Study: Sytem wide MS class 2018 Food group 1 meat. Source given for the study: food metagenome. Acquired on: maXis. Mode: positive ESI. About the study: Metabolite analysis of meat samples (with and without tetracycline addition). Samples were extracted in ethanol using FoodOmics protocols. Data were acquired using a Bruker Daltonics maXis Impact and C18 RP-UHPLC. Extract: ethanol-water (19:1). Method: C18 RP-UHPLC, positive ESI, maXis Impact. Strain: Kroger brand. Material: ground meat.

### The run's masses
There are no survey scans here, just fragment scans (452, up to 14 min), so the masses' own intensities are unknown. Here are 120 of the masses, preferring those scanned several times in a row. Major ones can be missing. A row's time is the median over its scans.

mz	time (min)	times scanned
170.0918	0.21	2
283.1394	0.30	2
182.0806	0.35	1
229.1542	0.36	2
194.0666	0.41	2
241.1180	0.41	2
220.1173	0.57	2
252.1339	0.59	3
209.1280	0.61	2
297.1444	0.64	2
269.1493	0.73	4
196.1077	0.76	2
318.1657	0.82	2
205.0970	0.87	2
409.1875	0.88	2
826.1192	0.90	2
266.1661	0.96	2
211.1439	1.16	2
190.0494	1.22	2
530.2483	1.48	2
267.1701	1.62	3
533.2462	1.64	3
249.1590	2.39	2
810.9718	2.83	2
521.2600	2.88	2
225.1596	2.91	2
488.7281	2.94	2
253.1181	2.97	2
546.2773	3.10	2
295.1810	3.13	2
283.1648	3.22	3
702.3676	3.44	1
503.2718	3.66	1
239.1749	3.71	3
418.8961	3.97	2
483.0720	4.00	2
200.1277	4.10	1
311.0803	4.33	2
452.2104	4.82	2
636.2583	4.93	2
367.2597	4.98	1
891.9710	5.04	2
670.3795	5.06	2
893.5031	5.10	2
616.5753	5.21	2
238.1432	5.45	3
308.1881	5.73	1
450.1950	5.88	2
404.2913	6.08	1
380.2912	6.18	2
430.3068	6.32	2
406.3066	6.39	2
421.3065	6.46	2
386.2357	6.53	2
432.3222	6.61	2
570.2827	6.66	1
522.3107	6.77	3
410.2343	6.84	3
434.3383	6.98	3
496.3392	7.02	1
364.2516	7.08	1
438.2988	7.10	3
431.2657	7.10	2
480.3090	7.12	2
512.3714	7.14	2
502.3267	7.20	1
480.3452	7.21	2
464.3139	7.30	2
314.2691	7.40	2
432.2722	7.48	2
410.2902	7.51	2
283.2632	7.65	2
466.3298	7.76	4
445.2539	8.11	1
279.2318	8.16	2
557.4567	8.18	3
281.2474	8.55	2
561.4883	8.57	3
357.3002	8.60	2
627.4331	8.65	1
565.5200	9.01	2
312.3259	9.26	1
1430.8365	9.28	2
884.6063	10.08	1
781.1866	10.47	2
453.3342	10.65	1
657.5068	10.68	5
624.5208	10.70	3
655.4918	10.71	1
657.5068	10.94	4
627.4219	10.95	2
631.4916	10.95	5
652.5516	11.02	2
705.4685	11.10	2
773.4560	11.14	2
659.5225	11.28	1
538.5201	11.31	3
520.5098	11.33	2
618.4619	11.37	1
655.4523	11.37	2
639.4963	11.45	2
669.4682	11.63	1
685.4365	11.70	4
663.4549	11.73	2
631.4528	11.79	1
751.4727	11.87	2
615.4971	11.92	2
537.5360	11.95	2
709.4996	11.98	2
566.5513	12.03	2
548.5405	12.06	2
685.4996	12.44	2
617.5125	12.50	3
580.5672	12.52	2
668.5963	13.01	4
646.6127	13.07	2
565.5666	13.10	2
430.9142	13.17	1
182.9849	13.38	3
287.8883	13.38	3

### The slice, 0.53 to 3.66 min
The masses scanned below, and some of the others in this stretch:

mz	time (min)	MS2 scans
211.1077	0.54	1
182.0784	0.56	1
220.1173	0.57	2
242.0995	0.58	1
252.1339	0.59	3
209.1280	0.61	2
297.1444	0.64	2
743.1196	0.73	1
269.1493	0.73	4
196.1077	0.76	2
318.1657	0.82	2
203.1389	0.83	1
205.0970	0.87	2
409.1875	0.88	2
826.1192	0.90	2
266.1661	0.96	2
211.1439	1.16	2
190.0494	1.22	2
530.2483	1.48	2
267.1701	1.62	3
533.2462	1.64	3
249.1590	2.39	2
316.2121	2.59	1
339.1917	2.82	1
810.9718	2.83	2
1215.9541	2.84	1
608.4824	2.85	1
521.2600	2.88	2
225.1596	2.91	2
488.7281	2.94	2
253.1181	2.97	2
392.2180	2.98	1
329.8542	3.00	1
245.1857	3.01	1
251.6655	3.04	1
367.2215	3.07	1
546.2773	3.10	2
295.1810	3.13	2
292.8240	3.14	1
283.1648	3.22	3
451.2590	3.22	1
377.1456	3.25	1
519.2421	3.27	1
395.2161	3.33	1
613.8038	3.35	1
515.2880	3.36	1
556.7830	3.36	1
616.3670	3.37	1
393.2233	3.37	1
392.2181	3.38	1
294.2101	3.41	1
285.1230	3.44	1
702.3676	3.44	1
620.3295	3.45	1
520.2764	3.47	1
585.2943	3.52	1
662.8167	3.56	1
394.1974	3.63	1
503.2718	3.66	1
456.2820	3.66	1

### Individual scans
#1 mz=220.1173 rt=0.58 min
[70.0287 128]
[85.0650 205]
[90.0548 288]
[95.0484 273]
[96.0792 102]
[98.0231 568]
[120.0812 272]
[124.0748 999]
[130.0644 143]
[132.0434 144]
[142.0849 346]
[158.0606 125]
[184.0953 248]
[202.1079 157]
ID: [M+H]+ of C9H17NO5: pantothenic acid, CC(C)(CO)C(O)C(=O)NCCC(=O)O. Class: Organooxygen compounds.
Chance of each structure for C9H17NO5 [M+H]+:
  pantothenic acid, CC(C)(CO)C(O)C(=O)NCCC(=O)O 0.92
  not listed 0.08
Assigned peaks:
  132.0434 C8H6NO+
  130.0644 C9H8N+
  124.0748 C7H10NO+
  120.0812 C8H10N+
  98.0231 C4H4NO2+
  95.0484 C6H7O+
  90.0548 C3H8NO2+
  85.0650 C5H9O+
  70.0287 C3H4NO+

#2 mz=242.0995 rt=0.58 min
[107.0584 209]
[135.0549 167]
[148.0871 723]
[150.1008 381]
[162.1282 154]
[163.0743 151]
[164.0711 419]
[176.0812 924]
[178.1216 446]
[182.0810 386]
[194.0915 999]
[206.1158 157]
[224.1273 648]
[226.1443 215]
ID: Appears at about the same time as scan 1, and together they fit one molecule, C9H17NO5, as [M+H]+ there and [M+Na]+ here. So this ion is probably C9H17NNaO5+.

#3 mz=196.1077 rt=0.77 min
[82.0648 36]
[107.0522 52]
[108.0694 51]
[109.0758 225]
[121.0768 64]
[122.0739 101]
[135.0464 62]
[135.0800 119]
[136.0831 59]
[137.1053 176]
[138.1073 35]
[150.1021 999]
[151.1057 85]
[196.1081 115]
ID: Tentative composition C9H14N3O2+.
Assigned peaks:
  196.1081 C9H14N3O2+ (precursor)
  150.1021 C8H12N3+ (loss of CH2O2)
  109.0758 C6H9N2+ (loss of C3H5NO2)

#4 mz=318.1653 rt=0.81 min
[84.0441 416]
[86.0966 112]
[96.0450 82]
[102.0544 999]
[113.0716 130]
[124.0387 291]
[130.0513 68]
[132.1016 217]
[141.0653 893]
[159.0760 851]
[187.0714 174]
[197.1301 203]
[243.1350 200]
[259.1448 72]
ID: [M+H]+ of C13H23N3O6; a weak lead is Gly-Glu-Leu, CC(C)CC(NC(=O)C(CCC(=O)O)NC(=O)CN)C(=O)O or something close to it.
Chance of each structure for C13H23N3O6 [M+H]+:
  Gly-Glu-Leu, CC(C)CC(NC(=O)C(CCC(=O)O)NC(=O)CN)C(=O)O 0.33
  Gly-Glu-Ile, CCC(C)C(NC(=O)C(CCC(=O)O)NC(=O)CN)C(=O)O 0.09
  not listed 0.58
Assigned peaks:
  187.0714 C7H11N2O4+
  159.0760 C6H11N2O3+
  141.0653 C6H9N2O2+
  132.1016 C6H14NO2+
  124.0387 C6H6NO2+
  113.0716 C5H9N2O+
  102.0544 C4H8NO2+
  96.0450 C5H6NO+
  86.0966 C5H12N+
  84.0441 C4H6NO+

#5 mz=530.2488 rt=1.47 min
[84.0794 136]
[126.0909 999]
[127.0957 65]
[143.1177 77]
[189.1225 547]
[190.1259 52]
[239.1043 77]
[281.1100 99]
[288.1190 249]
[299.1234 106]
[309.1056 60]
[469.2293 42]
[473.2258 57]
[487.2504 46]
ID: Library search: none. No formula scored well. Fragments with one fitting formula: 143.1177 C7H15N2O+, 126.0909 C7H12NO+.

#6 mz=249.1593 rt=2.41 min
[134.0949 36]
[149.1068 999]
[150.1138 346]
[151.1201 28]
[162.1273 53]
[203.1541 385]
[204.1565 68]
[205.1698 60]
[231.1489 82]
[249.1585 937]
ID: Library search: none. No formula scored well. Precursor loses CH2O2 to 203.1541. Fragments with one fitting formula: 162.1273 C11H16N+, 149.1068 C9H13N2+.

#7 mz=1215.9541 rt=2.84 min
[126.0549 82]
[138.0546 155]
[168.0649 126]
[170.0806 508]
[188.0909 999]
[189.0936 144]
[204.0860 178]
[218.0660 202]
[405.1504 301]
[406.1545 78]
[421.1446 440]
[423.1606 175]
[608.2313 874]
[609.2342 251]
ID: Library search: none. No formula scored well. Fragments with one fitting formula: 170.0806 C8H12NO3+, 168.0649 C8H10NO3+, 138.0546 C7H8NO2+, 126.0549 C6H8NO2+.

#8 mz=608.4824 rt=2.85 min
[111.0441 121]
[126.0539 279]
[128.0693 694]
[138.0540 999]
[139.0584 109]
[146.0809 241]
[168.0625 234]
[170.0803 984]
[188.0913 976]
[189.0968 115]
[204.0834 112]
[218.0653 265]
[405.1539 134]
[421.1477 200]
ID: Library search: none. No formula scored well. Fragments with one fitting formula: 146.0809 C6H12NO3+, 111.0441 C6H7O2+.

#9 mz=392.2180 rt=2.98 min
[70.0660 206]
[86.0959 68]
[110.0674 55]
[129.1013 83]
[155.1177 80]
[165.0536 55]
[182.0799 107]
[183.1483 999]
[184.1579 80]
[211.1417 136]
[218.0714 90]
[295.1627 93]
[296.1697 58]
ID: Ion C20H30N3O5+, likely [M+H]+ of C20H29N3O5; structure open.
Chance of each structure for C20H29N3O5 [M+H]+:
  Pro-Ile-Tyr, CCC(C)C(NC(=O)C1CCCN1)C(=O)NC(Cc1ccc(O)cc1)C(=O)O 0.25
  Pro-Leu-Tyr, CC(C)CC(NC(=O)C1CCCN1)C(=O)NC(Cc1ccc(O)cc1)C(=O)O 0.06
  not listed 0.69
Assigned peaks:
  183.1483 C10H19N2O+
  182.0799 C9H12NO3+
  165.0536 C9H9O3+
  155.1177 C8H15N2O+
  129.1013 C6H13N2O+
  86.0959 C5H12N+

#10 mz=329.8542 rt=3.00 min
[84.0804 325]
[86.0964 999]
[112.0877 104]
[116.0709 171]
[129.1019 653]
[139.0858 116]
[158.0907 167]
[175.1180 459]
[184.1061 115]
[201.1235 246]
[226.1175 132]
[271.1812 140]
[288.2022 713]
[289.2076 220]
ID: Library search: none. No formula scored well. Fragments with one fitting formula: 129.1019 C6H13N2O+, 116.0709 C5H10NO2+, 86.0964 C5H12N+, 84.0804 C5H10N+. Commonly read as 86.0964 (leucine or isoleucine immonium), 84.0804 (lysine or pipecolate immonium), though other structures fit.

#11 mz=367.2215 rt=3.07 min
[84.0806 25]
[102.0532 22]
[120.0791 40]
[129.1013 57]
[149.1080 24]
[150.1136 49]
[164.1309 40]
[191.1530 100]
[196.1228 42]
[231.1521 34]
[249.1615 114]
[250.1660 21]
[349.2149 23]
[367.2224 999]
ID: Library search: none. No formula scored well. Fragments with one fitting formula: 84.0806 C5H10N+. Commonly read as 84.0806 (lysine or pipecolate immonium), though other structures fit.

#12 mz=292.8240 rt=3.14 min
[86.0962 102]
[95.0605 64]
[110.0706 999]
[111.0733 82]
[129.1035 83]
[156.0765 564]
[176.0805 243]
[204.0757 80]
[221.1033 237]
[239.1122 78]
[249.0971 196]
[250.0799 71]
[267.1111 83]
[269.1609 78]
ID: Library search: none. No formula scored well. Fragments with one fitting formula: 86.0962 C5H12N+.

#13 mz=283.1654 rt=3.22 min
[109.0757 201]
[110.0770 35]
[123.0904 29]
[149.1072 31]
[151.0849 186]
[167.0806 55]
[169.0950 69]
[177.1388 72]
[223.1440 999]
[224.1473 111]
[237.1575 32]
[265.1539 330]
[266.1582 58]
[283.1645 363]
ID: Tentative composition C14H23N2O4+.
Assigned peaks:
  283.1645 C14H23N2O4+ (precursor)
  265.1539 C14H21N2O3+ (loss of H2O)
  223.1440 C12H19N2O2+ (loss of C2H4O2)
  177.1388 C11H17N2+
  167.0806 C8H11N2O2+
  109.0757 C6H9N2+

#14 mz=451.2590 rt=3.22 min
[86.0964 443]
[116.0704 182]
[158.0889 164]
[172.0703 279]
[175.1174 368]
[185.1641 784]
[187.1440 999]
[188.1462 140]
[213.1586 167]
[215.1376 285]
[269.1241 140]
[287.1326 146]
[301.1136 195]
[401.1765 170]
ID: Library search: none. No formula scored well. Fragments with one fitting formula: 116.0704 C5H10NO2+, 86.0964 C5H12N+. Commonly read as 86.0964 (leucine or isoleucine immonium), though other structures fit.

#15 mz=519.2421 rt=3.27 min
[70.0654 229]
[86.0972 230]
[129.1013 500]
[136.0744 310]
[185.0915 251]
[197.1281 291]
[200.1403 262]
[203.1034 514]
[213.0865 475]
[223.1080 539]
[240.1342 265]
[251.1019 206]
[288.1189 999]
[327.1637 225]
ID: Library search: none. No formula scored well. Fragments with one fitting formula: 70.0654 C4H8N+. Commonly read as 70.0654 (proline immonium), though other structures fit.

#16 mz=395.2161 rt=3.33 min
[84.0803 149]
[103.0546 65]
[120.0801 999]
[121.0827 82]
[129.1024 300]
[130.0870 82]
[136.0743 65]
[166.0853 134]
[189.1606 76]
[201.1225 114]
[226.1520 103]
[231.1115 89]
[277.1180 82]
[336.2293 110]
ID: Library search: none. Formula candidates: C19H28N6NaO2+ 0.25. Fragments with one fitting formula: 129.1024 C6H13N2O+, 120.0801 C8H10N+, 84.0803 C5H10N+. Commonly read as 120.0801 (phenylalanine immonium), though other structures fit.

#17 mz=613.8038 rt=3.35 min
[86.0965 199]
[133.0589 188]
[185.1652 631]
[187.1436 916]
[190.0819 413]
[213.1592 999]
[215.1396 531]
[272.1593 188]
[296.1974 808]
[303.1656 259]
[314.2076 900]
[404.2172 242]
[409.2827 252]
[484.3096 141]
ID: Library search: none. No formula scored well. Fragments with one fitting formula: 86.0965 C5H12N+. Commonly read as 86.0965 (leucine or isoleucine immonium), though other structures fit.

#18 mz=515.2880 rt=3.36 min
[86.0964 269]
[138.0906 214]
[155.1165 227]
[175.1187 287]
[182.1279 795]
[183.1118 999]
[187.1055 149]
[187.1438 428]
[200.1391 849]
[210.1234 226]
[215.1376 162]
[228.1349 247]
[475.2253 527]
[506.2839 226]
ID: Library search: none. No formula scored well. Fragments with one fitting formula: 86.0964 C5H12N+. Commonly read as 86.0964 (leucine or isoleucine immonium), though other structures fit.

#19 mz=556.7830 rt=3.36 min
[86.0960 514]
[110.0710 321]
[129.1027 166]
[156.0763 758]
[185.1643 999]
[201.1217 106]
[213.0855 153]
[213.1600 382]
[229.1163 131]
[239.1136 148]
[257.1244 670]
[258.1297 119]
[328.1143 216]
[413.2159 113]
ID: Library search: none. No formula scored well. Fragments with one fitting formula: 156.0763 C6H10N3O2+, 110.0710 C5H8N3+, 86.0960 C5H12N+. Commonly read as 110.0710 (histidine immonium), 86.0960 (leucine or isoleucine immonium), though other structures fit.

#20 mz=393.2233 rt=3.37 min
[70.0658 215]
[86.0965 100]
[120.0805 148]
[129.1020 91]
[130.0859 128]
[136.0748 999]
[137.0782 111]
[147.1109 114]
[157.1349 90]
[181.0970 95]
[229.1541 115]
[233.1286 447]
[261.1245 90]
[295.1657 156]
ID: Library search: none. No formula scored well. Fragments with one fitting formula: 130.0859 C6H12NO2+, 129.1020 C6H13N2O+, 120.0805 C8H10N+, 86.0965 C5H12N+.

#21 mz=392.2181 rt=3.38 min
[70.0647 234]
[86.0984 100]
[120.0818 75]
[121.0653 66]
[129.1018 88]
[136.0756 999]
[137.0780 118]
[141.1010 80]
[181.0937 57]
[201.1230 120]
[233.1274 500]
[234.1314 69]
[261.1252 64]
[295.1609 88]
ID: Ion C20H30N3O5+, likely [M+H]+ of C20H29N3O5; structure open.
Chance of each structure for C20H29N3O5 [M+H]+:
  Pro-Tyr-Ile, CCC(C)C(NC(=O)C(Cc1ccc(O)cc1)NC(=O)C1CCCN1)C(=O)O 0.23
  Pro-Tyr-Leu, CC(C)CC(NC(=O)C(Cc1ccc(O)cc1)NC(=O)C1CCCN1)C(=O)O 0.13
  Tyr-Pro-Leu, CC(C)CC(NC(=O)C1CCCN1C(=O)C(N)Cc1ccc(O)cc1)C(=O)O 0.09
  Tyr-Pro-Ile, CCC(C)C(NC(=O)C1CCCN1C(=O)C(N)Cc1ccc(O)cc1)C(=O)O 0.06
  not listed 0.49
Assigned peaks:
  233.1274 C13H17N2O2+
  201.1230 C9H17N2O3+
  141.1010 C7H13N2O+
  136.0756 C8H10NO+
  129.1018 C6H13N2O+
  121.0653 C8H9O+
  70.0647 C4H8N+

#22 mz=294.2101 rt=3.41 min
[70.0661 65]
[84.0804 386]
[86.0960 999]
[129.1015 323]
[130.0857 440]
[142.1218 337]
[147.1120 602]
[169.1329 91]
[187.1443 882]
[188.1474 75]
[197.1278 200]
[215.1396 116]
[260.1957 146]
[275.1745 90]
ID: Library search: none. No formula scored well. Fragments with one fitting formula: 86.0960 C5H12N+, 84.0804 C5H10N+. Commonly read as 86.0960 (leucine or isoleucine immonium), 84.0804 (lysine or pipecolate immonium), though other structures fit.

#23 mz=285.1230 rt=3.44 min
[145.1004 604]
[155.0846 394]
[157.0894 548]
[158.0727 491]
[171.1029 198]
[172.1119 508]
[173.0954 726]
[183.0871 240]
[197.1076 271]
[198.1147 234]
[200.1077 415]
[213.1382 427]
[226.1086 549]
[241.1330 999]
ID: Tentative composition C16H17N2O3+.
Assigned peaks:
  241.1330 C15H17N2O+ (loss of CO2)
  226.1086 C14H14N2O+•
  213.1382 C14H17N2+ (loss of C2O3)
  198.1147 C13H14N2+•
  197.1076 C13H13N2+ (loss of C3H4O3)
  173.0954 C12H13O+
  172.1119 C12H14N+
  171.1029 C12H13N+•
  158.0727 C11H10O+•
  155.0846 C12H11+
  145.1004 C11H13+

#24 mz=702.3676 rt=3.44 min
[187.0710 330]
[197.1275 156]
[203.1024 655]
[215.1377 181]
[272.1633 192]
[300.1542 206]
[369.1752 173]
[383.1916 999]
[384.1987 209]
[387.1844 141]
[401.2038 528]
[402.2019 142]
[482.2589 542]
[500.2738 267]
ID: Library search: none. No formula scored well.

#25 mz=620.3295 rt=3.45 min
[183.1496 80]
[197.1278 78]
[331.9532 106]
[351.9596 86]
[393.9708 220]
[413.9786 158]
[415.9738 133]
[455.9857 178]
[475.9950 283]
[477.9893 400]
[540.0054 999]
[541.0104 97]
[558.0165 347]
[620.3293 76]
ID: Ion formula C30H46N5O9+; adduct and structure open. A better scan would help confirm this. Some main peaks are unassigned, so the spectrum may be mixed.

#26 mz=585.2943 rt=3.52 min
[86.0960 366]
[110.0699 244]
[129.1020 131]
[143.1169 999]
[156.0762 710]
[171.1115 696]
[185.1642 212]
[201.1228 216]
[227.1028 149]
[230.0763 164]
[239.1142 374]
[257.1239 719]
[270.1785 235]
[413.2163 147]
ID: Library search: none. No formula scored well. Fragments with one fitting formula: 156.0762 C6H10N3O2+, 129.1020 C6H13N2O+, 86.0960 C5H12N+. Commonly read as 86.0960 (leucine or isoleucine immonium), though other structures fit.

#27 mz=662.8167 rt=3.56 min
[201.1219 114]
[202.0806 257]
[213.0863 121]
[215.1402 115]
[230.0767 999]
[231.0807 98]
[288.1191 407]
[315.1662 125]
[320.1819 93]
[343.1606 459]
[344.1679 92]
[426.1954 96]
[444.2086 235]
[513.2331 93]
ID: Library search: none. No formula scored well.

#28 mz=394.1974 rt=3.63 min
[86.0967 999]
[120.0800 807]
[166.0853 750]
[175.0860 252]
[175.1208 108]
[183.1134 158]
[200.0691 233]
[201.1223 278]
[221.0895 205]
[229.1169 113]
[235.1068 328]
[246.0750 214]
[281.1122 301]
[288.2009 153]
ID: Ion C19H28N3O6+, likely [M+H]+ of C19H27N3O6; structure open.
Assigned peaks:
  281.1122 C13H17N2O5+
  246.0750 C13H12NO4+
  235.1068 C12H15N2O3+
  229.1169 C10H17N2O4+
  201.1223 C9H17N2O3+
  200.0691 C12H10NO2+
  175.0860 C10H11N2O+
  166.0853 C9H12NO2+
  120.0800 C8H10N+
  86.0967 C5H12N+

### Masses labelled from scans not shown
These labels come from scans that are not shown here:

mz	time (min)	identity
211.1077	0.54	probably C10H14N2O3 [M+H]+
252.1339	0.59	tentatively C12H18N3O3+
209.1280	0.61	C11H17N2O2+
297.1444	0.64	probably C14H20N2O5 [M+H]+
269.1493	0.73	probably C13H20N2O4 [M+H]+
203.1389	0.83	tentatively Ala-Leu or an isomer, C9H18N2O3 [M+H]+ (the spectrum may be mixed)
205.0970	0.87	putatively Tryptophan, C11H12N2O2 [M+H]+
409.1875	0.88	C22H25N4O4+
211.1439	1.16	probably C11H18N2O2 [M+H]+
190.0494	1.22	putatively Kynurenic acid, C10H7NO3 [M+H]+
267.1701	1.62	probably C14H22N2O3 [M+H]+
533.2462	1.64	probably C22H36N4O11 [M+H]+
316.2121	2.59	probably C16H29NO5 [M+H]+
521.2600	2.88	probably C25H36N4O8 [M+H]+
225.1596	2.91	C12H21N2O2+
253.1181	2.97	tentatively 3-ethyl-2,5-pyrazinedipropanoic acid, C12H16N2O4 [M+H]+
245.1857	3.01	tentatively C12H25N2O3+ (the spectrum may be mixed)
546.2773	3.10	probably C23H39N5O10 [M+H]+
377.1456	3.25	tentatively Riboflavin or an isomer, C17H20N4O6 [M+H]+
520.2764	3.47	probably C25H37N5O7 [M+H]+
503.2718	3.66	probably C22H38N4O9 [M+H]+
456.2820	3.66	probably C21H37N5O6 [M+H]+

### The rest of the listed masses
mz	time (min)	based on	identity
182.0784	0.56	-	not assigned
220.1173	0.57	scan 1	pantothenic acid, C9H17NO5 [M+H]+
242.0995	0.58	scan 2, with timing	probably [M+Na]+ of the molecule that gives 220.1173 (pantothenic acid)
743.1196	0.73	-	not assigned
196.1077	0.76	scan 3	tentatively C9H14N3O2+
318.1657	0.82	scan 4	tentatively Gly-Glu-Leu or an isomer, C13H23N3O6 [M+H]+
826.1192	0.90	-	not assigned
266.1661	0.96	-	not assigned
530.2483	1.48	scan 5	not assigned
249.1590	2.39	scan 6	not assigned
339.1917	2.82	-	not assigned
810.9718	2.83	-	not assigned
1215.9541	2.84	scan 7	not assigned
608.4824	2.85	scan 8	not assigned
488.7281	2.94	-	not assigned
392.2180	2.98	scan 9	probably C20H29N3O5 [M+H]+
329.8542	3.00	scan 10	not assigned
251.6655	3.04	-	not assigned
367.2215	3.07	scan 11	not assigned
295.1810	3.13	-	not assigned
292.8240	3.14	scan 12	not assigned
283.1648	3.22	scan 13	tentatively C14H23N2O4+
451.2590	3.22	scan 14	not assigned
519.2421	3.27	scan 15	not assigned
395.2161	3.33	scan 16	not assigned
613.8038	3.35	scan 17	not assigned
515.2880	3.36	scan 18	not assigned
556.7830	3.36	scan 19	not assigned
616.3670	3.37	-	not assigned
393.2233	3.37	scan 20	not assigned
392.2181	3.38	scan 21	probably C20H29N3O5 [M+H]+
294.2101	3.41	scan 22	not assigned
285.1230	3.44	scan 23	tentatively C16H17N2O3+
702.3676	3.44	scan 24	not assigned
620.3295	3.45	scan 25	probably C30H46N5O9+ (the spectrum may be mixed)
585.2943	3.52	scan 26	not assigned
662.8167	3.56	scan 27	not assigned
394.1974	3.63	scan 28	probably C19H27N3O6 [M+H]+

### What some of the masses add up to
- At 0.57 min, 2 masses probably come from one molecule, pantothenic acid (C9H17NO5): 220.1173 [M+H]+ and 242.0995 [M+Na]+.